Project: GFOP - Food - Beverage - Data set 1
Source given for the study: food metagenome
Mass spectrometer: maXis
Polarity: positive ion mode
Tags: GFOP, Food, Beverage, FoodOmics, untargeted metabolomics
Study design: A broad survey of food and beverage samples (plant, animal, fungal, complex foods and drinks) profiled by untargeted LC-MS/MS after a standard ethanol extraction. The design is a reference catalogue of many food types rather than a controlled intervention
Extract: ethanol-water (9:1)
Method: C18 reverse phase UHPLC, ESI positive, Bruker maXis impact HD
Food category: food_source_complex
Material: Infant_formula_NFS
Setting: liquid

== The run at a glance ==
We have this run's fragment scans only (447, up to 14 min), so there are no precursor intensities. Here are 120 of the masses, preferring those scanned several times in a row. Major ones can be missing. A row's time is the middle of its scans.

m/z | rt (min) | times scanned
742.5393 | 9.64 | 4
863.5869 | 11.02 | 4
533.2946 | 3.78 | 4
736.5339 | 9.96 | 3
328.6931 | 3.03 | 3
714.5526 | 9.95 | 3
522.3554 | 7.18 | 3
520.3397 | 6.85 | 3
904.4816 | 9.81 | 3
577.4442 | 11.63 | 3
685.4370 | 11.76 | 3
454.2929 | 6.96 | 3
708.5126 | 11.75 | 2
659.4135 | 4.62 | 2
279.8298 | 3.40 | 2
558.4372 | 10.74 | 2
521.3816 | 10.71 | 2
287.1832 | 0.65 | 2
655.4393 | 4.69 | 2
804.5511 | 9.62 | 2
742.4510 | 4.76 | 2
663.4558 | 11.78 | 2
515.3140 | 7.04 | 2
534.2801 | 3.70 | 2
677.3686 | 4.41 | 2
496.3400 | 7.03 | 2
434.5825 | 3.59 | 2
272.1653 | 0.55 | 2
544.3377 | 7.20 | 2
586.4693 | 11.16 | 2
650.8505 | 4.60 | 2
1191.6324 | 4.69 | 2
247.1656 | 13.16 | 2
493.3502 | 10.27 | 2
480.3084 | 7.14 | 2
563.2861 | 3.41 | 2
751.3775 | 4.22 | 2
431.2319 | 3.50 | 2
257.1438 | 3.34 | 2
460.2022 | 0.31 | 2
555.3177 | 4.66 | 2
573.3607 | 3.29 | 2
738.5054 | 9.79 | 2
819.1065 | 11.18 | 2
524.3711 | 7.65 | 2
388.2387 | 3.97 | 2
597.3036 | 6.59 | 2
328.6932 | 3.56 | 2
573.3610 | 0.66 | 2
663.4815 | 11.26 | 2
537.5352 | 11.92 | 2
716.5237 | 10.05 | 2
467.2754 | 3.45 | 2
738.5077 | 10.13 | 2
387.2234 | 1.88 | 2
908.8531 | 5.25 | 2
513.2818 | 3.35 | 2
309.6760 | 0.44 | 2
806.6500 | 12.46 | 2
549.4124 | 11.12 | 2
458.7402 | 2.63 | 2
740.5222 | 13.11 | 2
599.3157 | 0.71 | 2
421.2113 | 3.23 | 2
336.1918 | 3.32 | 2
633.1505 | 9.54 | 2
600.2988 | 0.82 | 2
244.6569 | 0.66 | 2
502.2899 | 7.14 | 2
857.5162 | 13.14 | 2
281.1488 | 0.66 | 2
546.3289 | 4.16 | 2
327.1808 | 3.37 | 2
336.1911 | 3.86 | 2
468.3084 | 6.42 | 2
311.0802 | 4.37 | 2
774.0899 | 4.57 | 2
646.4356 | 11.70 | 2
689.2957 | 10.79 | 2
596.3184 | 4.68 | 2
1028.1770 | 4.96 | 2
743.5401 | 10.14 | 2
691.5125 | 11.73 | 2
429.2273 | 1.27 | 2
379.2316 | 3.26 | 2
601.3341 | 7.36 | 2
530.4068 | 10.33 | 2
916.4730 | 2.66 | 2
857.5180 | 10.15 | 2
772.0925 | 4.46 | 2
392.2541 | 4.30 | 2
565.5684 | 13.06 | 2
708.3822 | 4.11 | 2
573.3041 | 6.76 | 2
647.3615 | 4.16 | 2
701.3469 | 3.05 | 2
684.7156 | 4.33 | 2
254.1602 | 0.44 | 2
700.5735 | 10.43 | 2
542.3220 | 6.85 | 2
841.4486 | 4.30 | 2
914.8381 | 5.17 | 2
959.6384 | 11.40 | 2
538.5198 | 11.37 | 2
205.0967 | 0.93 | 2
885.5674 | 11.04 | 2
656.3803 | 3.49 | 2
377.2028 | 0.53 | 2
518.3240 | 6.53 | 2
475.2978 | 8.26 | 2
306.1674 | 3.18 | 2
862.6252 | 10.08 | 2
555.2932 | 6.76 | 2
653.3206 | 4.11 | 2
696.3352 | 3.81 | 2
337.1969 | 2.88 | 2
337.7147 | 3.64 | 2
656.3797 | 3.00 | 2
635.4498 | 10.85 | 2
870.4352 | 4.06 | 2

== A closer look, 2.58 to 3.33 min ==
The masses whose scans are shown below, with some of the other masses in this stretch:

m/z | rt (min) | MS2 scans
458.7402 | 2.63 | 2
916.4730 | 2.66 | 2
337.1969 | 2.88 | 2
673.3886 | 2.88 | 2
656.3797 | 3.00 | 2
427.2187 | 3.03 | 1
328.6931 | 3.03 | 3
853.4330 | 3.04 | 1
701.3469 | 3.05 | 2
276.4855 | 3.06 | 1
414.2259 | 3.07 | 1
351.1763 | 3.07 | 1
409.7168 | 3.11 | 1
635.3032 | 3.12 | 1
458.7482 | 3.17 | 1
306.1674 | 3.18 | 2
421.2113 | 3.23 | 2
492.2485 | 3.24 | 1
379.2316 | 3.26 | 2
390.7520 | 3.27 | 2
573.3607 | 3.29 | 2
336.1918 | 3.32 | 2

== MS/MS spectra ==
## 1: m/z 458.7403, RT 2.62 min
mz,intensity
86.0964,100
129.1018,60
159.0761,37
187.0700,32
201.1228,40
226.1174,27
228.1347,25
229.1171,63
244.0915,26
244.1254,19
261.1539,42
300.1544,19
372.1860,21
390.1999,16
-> Small ions: 86.0964 C5H12N+. Often a marker: 86.0964 (leucine or isoleucine immonium); isomers are possible.

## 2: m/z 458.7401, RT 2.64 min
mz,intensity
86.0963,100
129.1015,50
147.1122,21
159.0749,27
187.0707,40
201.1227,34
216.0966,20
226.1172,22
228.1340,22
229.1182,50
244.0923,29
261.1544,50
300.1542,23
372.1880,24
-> Small ions: 86.0963 C5H12N+. Often a marker: 86.0963 (leucine or isoleucine immonium); isomers are possible.

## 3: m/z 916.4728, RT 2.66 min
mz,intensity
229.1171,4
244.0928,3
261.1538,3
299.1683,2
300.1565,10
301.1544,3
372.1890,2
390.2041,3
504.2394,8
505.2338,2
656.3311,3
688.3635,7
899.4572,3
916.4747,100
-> C38H66N11O15+; most likely C38H65N11O15 as [M+H]+. No structure assigned. This scan alone may not settle the call.
Peak assignments:
  916.4747 = C38H66N11O15+ precursor
  301.1544 = C17H21N2O3+
  229.1171 = C10H17N2O4+
Structure candidates for C38H65N11O15 [M+H]+, most likely first:
  CCC(C)C(N)C(=O)NC(CC(=O)O)C(=O)NC(C)C(=O)NC(CC(C)C)C(=O)NC(CC(N)=O)C(=O)NC(CCC(=O)O)C(=O)NC(CC(N)=O)C(=O)NC(CCCCN)C(=O)O, p=0.25
  CCC(C)C(NC(=O)C(N)CCCCN)C(=O)NC(CC(=O)O)C(=O)NC(C)C(=O)NC(CC(C)C)C(=O)NC(CC(N)=O)C(=O)NC(CCC(=O)O)C(=O)NC(CC(N)=O)C(=O)O, p=0.07
  other, p=0.68

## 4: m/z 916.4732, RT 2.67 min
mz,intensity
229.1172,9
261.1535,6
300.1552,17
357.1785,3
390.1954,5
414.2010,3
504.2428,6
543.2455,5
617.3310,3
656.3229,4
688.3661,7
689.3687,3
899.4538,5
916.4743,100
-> Tentatively CCC(C)C(N)C(=O)NC(CC(=O)O)C(=O)NC(C)C(=O)NC(CC(C)C)C(=O)NC(CC(N)=O)C(=O)NC(CCC(=O)O)C(=O)NC(CC(N)=O)C(=O)NC(CCCCN)C(=O)O or a related isomer (C38H65N11O15, [M+H]+). Class: Peptidomimetics.
Structure candidates for C38H65N11O15 [M+H]+, most likely first:
  CCC(C)C(N)C(=O)NC(CC(=O)O)C(=O)NC(C)C(=O)NC(CC(C)C)C(=O)NC(CC(N)=O)C(=O)NC(CCC(=O)O)C(=O)NC(CC(N)=O)C(=O)NC(CCCCN)C(=O)O, p=0.40
  CCC(C)C(NC(=O)C(N)CCCCN)C(=O)NC(CC(=O)O)C(=O)NC(C)C(=O)NC(CC(C)C)C(=O)NC(CC(N)=O)C(=O)NC(CCC(=O)O)C(=O)NC(CC(N)=O)C(=O)O, p=0.11
  other, p=0.49

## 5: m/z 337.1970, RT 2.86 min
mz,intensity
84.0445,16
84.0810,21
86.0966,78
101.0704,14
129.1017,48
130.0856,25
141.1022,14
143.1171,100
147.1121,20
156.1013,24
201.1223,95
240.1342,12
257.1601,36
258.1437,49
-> Small ions: 147.1121 C6H15N2O2+, 141.1022 C7H13N2O+, 101.0704 C4H9N2O+, 86.0966 C5H12N+, 84.0810 C5H10N+, 84.0445 C4H6NO+. Often a marker: 86.0966 (leucine or isoleucine immonium), 84.0810 (lysine or pipecolate immonium), 84.0445 (glutamate or glutamine fragment); isomers are possible. Tentative formulas, best first: C14H29N2O7+, score 0.20.

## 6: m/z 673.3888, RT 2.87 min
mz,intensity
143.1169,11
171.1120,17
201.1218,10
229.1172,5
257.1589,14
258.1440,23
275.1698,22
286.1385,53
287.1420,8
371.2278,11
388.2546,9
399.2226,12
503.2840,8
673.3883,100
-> Tentatively CCC(C)C(NC(=O)C(CC(=O)O)NC(=O)C(CC(C)C)NC(=O)CN)C(=O)NC(CCC(N)=O)C(=O)NC(CCCCN)C(=O)O or a related isomer (C29H52N8O10, [M+H]+). Class: Carboxylic acids and derivatives.
Peak assignments:
  673.3883 = C29H53N8O10+ precursor
  388.2546 = C17H34N5O5+
  257.1589 = C11H21N4O3+
  201.1218 = C9H17N2O3+
  171.1120 = C8H15N2O2+
  143.1169 = C7H15N2O+
Structure candidates for C29H52N8O10 [M+H]+, most likely first:
  CCC(C)C(NC(=O)C(CC(=O)O)NC(=O)C(CC(C)C)NC(=O)CN)C(=O)NC(CCC(N)=O)C(=O)NC(CCCCN)C(=O)O, p=0.35
  other, p=0.65

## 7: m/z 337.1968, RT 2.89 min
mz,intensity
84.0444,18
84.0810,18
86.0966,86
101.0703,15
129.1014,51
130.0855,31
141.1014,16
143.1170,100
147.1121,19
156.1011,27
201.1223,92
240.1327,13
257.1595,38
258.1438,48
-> Small ions: 147.1121 C6H15N2O2+, 101.0703 C4H9N2O+, 86.0966 C5H12N+, 84.0810 C5H10N+, 84.0444 C4H6NO+. Often a marker: 86.0966 (leucine or isoleucine immonium), 84.0810 (lysine or pipecolate immonium), 84.0444 (glutamate or glutamine fragment); isomers are possible. Tentative formulas, best first: C14H29N2O7+, score 0.19.

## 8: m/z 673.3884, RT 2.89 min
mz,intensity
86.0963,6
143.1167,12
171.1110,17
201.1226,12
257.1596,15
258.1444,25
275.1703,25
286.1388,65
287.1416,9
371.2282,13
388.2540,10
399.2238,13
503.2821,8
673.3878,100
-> Tentatively CCC(C)C(NC(=O)C(CC(=O)O)NC(=O)C(CC(C)C)NC(=O)CN)C(=O)NC(CCC(N)=O)C(=O)NC(CCCCN)C(=O)O or a related isomer (C29H52N8O10, [M+H]+). Class: Carboxylic acids and derivatives.
Peak assignments:
  673.3878 = C29H53N8O10+ precursor
  388.2540 = C17H34N5O5+
  257.1596 = C11H21N4O3+
  201.1226 = C9H17N2O3+
  143.1167 = C7H15N2O+
  86.0963 = C5H12N+
Structure candidates for C29H52N8O10 [M+H]+, most likely first:
  CCC(C)C(NC(=O)C(CC(=O)O)NC(=O)C(CC(C)C)NC(=O)CN)C(=O)NC(CCC(N)=O)C(=O)NC(CCCCN)C(=O)O, p=0.35
  other, p=0.65

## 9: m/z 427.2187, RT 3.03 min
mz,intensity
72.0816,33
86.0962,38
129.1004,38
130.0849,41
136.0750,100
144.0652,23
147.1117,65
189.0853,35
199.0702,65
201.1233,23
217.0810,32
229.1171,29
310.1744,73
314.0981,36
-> Best ion formula, uncertain: C19H31N4O7+.
Peak assignments:
  314.0981 = C12H16N3O7+
  310.1744 = C15H24N3O4+
  229.1171 = C10H17N2O4+
  217.0810 = C8H13N2O5+
  201.1233 = C9H17N2O3+
  199.0702 = C8H11N2O4+
  189.0853 = C7H13N2O4+
  147.1117 = C6H15N2O2+
  144.0652 = C6H10NO3+
  136.0750 = C8H10NO+
  130.0849 = C6H12NO2+
  86.0962 = C5H12N+
  72.0816 = C4H10N+

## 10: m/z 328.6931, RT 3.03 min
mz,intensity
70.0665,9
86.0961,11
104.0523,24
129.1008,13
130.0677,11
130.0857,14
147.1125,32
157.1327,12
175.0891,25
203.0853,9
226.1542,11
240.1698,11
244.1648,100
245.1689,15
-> Small ions: 86.0961 C5H12N+.

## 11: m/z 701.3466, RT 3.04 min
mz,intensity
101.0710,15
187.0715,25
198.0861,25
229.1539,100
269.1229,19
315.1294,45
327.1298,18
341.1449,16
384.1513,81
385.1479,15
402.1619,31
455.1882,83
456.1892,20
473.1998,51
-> C29H49N8O12+; most likely C29H48N8O12 as [M+H]+. No structure assigned. Class: Polypeptides.
Peak assignments:
  229.1539 = C11H21N2O3+
  198.0861 = C8H12N3O3+
  101.0710 = C4H9N2O+
Structure candidates for C29H48N8O12 [M+H]+, most likely first:
  CC(C)CC(NC(=O)C1CCCN1C(=O)C(C)NC(=O)C(CO)NC(=O)C(CCC(N)=O)NC(=O)C(C)NC(=O)C(N)CC(=O)O)C(=O)O, p=0.30
  other, p=0.70

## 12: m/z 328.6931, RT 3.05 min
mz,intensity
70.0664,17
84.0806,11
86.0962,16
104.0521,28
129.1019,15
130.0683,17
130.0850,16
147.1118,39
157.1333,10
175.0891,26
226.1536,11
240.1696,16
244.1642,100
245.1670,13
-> Small ions: 86.0962 C5H12N+, 84.0806 C5H10N+. Often a marker: 86.0962 (leucine or isoleucine immonium); isomers are possible.

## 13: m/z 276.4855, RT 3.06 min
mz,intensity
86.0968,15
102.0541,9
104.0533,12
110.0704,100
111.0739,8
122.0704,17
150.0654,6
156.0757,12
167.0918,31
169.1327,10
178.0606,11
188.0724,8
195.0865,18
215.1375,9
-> No annotation.

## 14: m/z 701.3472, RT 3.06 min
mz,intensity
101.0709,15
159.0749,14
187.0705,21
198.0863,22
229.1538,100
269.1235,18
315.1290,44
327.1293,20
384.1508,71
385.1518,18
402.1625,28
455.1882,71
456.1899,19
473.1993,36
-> C29H49N8O12+; most likely C29H48N8O12 as [M+H]+. No structure assigned. Class: Polypeptides.
Peak assignments:
  229.1538 = C11H21N2O3+
  198.0863 = C8H12N3O3+
  187.0705 = C7H11N2O4+
  159.0749 = C6H11N2O3+
  101.0709 = C4H9N2O+
Structure candidates for C29H48N8O12 [M+H]+, most likely first:
  CC(C)CC(NC(=O)C1CCCN1C(=O)C(C)NC(=O)C(CO)NC(=O)C(CCC(N)=O)NC(=O)C(C)NC(=O)C(N)CC(=O)O)C(=O)O, p=0.30
  other, p=0.70

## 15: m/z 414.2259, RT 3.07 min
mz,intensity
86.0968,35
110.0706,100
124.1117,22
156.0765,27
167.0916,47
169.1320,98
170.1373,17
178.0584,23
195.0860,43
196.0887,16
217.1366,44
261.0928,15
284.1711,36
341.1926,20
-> Small ions: 124.1117 C8H14N+, 86.0968 C5H12N+. Often a marker: 86.0968 (leucine or isoleucine immonium); isomers are possible.

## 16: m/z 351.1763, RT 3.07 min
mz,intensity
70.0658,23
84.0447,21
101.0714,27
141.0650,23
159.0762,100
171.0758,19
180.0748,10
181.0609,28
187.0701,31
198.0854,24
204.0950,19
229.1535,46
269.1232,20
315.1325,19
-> Small ions: 141.0650 C6H9N2O2+, 101.0714 C4H9N2O+, 84.0447 C4H6NO+, 70.0658 C4H8N+. Often a marker: 84.0447 (glutamate or glutamine fragment), 70.0658 (proline immonium); isomers are possible.

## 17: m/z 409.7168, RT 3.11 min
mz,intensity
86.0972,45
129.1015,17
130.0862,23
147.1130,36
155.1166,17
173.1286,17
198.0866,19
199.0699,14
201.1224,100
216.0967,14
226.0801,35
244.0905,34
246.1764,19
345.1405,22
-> Small ions: 130.0862 C6H12NO2+, 86.0972 C5H12N+. Often a marker: 86.0972 (leucine or isoleucine immonium); isomers are possible.

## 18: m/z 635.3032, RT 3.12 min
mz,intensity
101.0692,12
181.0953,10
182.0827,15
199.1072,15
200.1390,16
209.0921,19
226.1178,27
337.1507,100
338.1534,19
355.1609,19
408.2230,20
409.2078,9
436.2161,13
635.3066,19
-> Tentatively CC(C)C(NC(=O)C(CCC(N)=O)NC(=O)C1CCCN1C(=O)C(N)CCC(=O)O)C(=O)NC(Cc1ccc(O)cc1)C(=O)O or a related isomer (C29H42N6O10, [M+H]+). Class: Carboxylic acids and derivatives.
Peak assignments:
  635.3066 = C29H43N6O10+ precursor
  337.1507 = C15H21N4O5+
  226.1178 = C10H16N3O3+
  209.0921 = C10H13N2O3+
  200.1390 = C9H18N3O2+
  199.1072 = C9H15N2O3+
  182.0827 = C12H10N2+•

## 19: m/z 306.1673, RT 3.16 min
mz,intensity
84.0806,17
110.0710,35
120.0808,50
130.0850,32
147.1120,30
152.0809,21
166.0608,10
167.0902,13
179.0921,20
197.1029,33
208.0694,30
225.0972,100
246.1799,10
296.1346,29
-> Small ions: 147.1120 C6H15N2O2+, 120.0808 C8H10N+, 84.0806 C5H10N+. Often a marker: 120.0808 (phenylalanine immonium), 84.0806 (lysine or pipecolate immonium); isomers are possible.

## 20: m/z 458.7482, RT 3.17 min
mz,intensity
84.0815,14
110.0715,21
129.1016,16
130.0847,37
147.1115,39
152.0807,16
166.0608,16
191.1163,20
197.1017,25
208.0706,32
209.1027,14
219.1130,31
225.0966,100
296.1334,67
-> Small ions: 152.0807 C7H10N3O+, 147.1115 C6H15N2O2+, 84.0815 C5H10N+.

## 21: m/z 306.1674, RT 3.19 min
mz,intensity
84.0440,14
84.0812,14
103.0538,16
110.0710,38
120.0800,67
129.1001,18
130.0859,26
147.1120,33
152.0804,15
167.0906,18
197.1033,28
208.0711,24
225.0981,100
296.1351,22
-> Best ion formula, uncertain: C15H25NNaO4+. This ion alone may not settle the call.
Peak assignments:
  197.1033 = C10H15NO3+•
  130.0859 = C6H12NO2+
  120.0800 = C8H10N+
  103.0538 = C8H7+
  84.0812 = C5H10N+
  84.0440 = C4H6NO+

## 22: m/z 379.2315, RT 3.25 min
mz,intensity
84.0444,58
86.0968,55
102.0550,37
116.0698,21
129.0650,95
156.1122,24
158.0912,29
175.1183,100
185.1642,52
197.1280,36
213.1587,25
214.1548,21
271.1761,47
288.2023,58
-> Small ions: 158.0912 C6H12N3O2+, 156.1122 C7H14N3O+, 129.0650 C5H9N2O2+, 116.0698 C5H10NO2+, 102.0550 C4H8NO2+, 86.0968 C5H12N+, 84.0444 C4H6NO+. Often a marker: 86.0968 (leucine or isoleucine immonium), 84.0444 (glutamate or glutamine fragment); isomers are possible.

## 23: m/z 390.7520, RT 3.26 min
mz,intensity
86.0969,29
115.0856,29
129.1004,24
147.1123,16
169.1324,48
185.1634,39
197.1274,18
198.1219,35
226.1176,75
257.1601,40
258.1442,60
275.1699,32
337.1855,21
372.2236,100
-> Small ions: 115.0856 C5H11N2O+, 86.0969 C5H12N+. Often a marker: 86.0969 (leucine or isoleucine immonium); isomers are possible.

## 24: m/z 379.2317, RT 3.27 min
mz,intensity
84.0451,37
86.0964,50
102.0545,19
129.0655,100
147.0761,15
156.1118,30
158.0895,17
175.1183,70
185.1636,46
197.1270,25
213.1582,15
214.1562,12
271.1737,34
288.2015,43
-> Small ions: 102.0545 C4H8NO2+, 86.0964 C5H12N+, 84.0451 C4H6NO+. Often a marker: 86.0964 (leucine or isoleucine immonium), 84.0451 (glutamate or glutamine fragment); isomers are possible.

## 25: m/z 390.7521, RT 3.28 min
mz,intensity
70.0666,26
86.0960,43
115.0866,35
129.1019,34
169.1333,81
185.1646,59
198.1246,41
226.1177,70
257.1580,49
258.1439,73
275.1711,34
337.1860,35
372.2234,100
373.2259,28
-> Small ions: 115.0866 C5H11N2O+, 86.0960 C5H12N+. Often a marker: 86.0960 (leucine or isoleucine immonium); isomers are possible.

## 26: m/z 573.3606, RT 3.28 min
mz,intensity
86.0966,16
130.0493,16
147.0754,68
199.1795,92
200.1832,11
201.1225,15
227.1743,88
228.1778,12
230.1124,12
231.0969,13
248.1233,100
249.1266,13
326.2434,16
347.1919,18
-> Tentatively CCC(C)C(NC(=O)C(N)CC(C)C)C(=O)NC(C(=O)NC(C(=O)NC(CCC(N)=O)C(=O)O)C(C)O)C(C)C or a related isomer (C26H48N6O8, [M+H]+).
Peak assignments:
  347.1919 = C14H27N4O6+
  326.2434 = C17H32N3O3+
  248.1233 = C9H18N3O5+
  230.1124 = C9H16N3O4+
  227.1743 = C12H23N2O2+
  201.1225 = C9H17N2O3+
  199.1795 = C11H23N2O+
  147.0754 = C5H11N2O3+
  130.0493 = C5H8NO3+
  86.0966 = C5H12N+
Structure candidates for C26H48N6O8 [M+H]+, most likely first:
  CCC(C)C(NC(=O)C(N)CC(C)C)C(=O)NC(C(=O)NC(C(=O)NC(CCC(N)=O)C(=O)O)C(C)O)C(C)C, p=0.25
  other, p=0.75

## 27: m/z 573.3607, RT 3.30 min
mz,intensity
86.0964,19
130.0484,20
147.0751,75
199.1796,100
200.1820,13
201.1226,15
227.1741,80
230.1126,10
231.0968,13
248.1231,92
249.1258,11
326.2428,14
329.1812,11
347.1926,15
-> Tentatively CCC(C)C(NC(=O)C(N)CC(C)C)C(=O)NC(C(=O)NC(C(=O)NC(CCC(N)=O)C(=O)O)C(C)O)C(C)C or a related isomer (C26H48N6O8, [M+H]+).
Peak assignments:
  329.1812 = C14H25N4O5+
  326.2428 = C17H32N3O3+
  248.1231 = C9H18N3O5+
  230.1126 = C9H16N3O4+
  227.1741 = C12H23N2O2+
  201.1226 = C9H17N2O3+
  199.1796 = C11H23N2O+
  147.0751 = C5H11N2O3+
  130.0484 = C5H8NO3+
  86.0964 = C5H12N+
Structure candidates for C26H48N6O8 [M+H]+, most likely first:
  CCC(C)C(NC(=O)C(N)CC(C)C)C(=O)NC(C(=O)NC(C(=O)NC(CCC(N)=O)C(=O)O)C(C)O)C(C)C, p=0.25
  other, p=0.75

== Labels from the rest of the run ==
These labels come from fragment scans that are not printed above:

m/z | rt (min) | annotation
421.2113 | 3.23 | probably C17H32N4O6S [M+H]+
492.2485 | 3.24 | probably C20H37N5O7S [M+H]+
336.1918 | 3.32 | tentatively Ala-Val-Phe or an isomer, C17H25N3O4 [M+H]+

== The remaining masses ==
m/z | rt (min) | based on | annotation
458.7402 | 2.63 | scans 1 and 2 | not assigned
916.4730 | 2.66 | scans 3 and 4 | tentatively CCC(C)C(N)C(=O)NC(CC(=O)O)C(=O)NC(C)C(=O)NC(CC(C)C)C(=O)NC(CC(N)=O)C(=O)NC(CCC(=O)O)C(=O)NC(CC(N)=O)C(=O)NC(CCCCN)C(=O)O or an isomer, C38H65N11O15 [M+H]+
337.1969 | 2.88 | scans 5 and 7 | not assigned
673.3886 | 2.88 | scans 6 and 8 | tentatively CCC(C)C(NC(=O)C(CC(=O)O)NC(=O)C(CC(C)C)NC(=O)CN)C(=O)NC(CCC(N)=O)C(=O)NC(CCCCN)C(=O)O or an isomer, C29H52N8O10 [M+H]+
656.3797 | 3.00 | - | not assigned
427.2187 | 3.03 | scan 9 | tentatively C19H31N4O7+
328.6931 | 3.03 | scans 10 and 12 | not assigned
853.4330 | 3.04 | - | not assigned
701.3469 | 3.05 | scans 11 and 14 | probably C29H48N8O12 [M+H]+
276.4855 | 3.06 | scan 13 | not assigned
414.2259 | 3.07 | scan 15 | not assigned
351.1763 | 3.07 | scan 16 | not assigned
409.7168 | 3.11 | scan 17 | not assigned
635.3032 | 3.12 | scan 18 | tentatively CC(C)C(NC(=O)C(CCC(N)=O)NC(=O)C1CCCN1C(=O)C(N)CCC(=O)O)C(=O)NC(Cc1ccc(O)cc1)C(=O)O or an isomer, C29H42N6O10 [M+H]+
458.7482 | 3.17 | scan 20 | not assigned
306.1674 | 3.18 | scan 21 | tentatively C15H25NNaO4+
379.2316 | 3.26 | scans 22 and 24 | not assigned
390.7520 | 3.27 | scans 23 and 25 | not assigned
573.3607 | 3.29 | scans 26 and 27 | tentatively CCC(C)C(NC(=O)C(N)CC(C)C)C(=O)NC(C(=O)NC(C(=O)NC(CCC(N)=O)C(=O)O)C(C)O)C(C)C or an isomer, C26H48N6O8 [M+H]+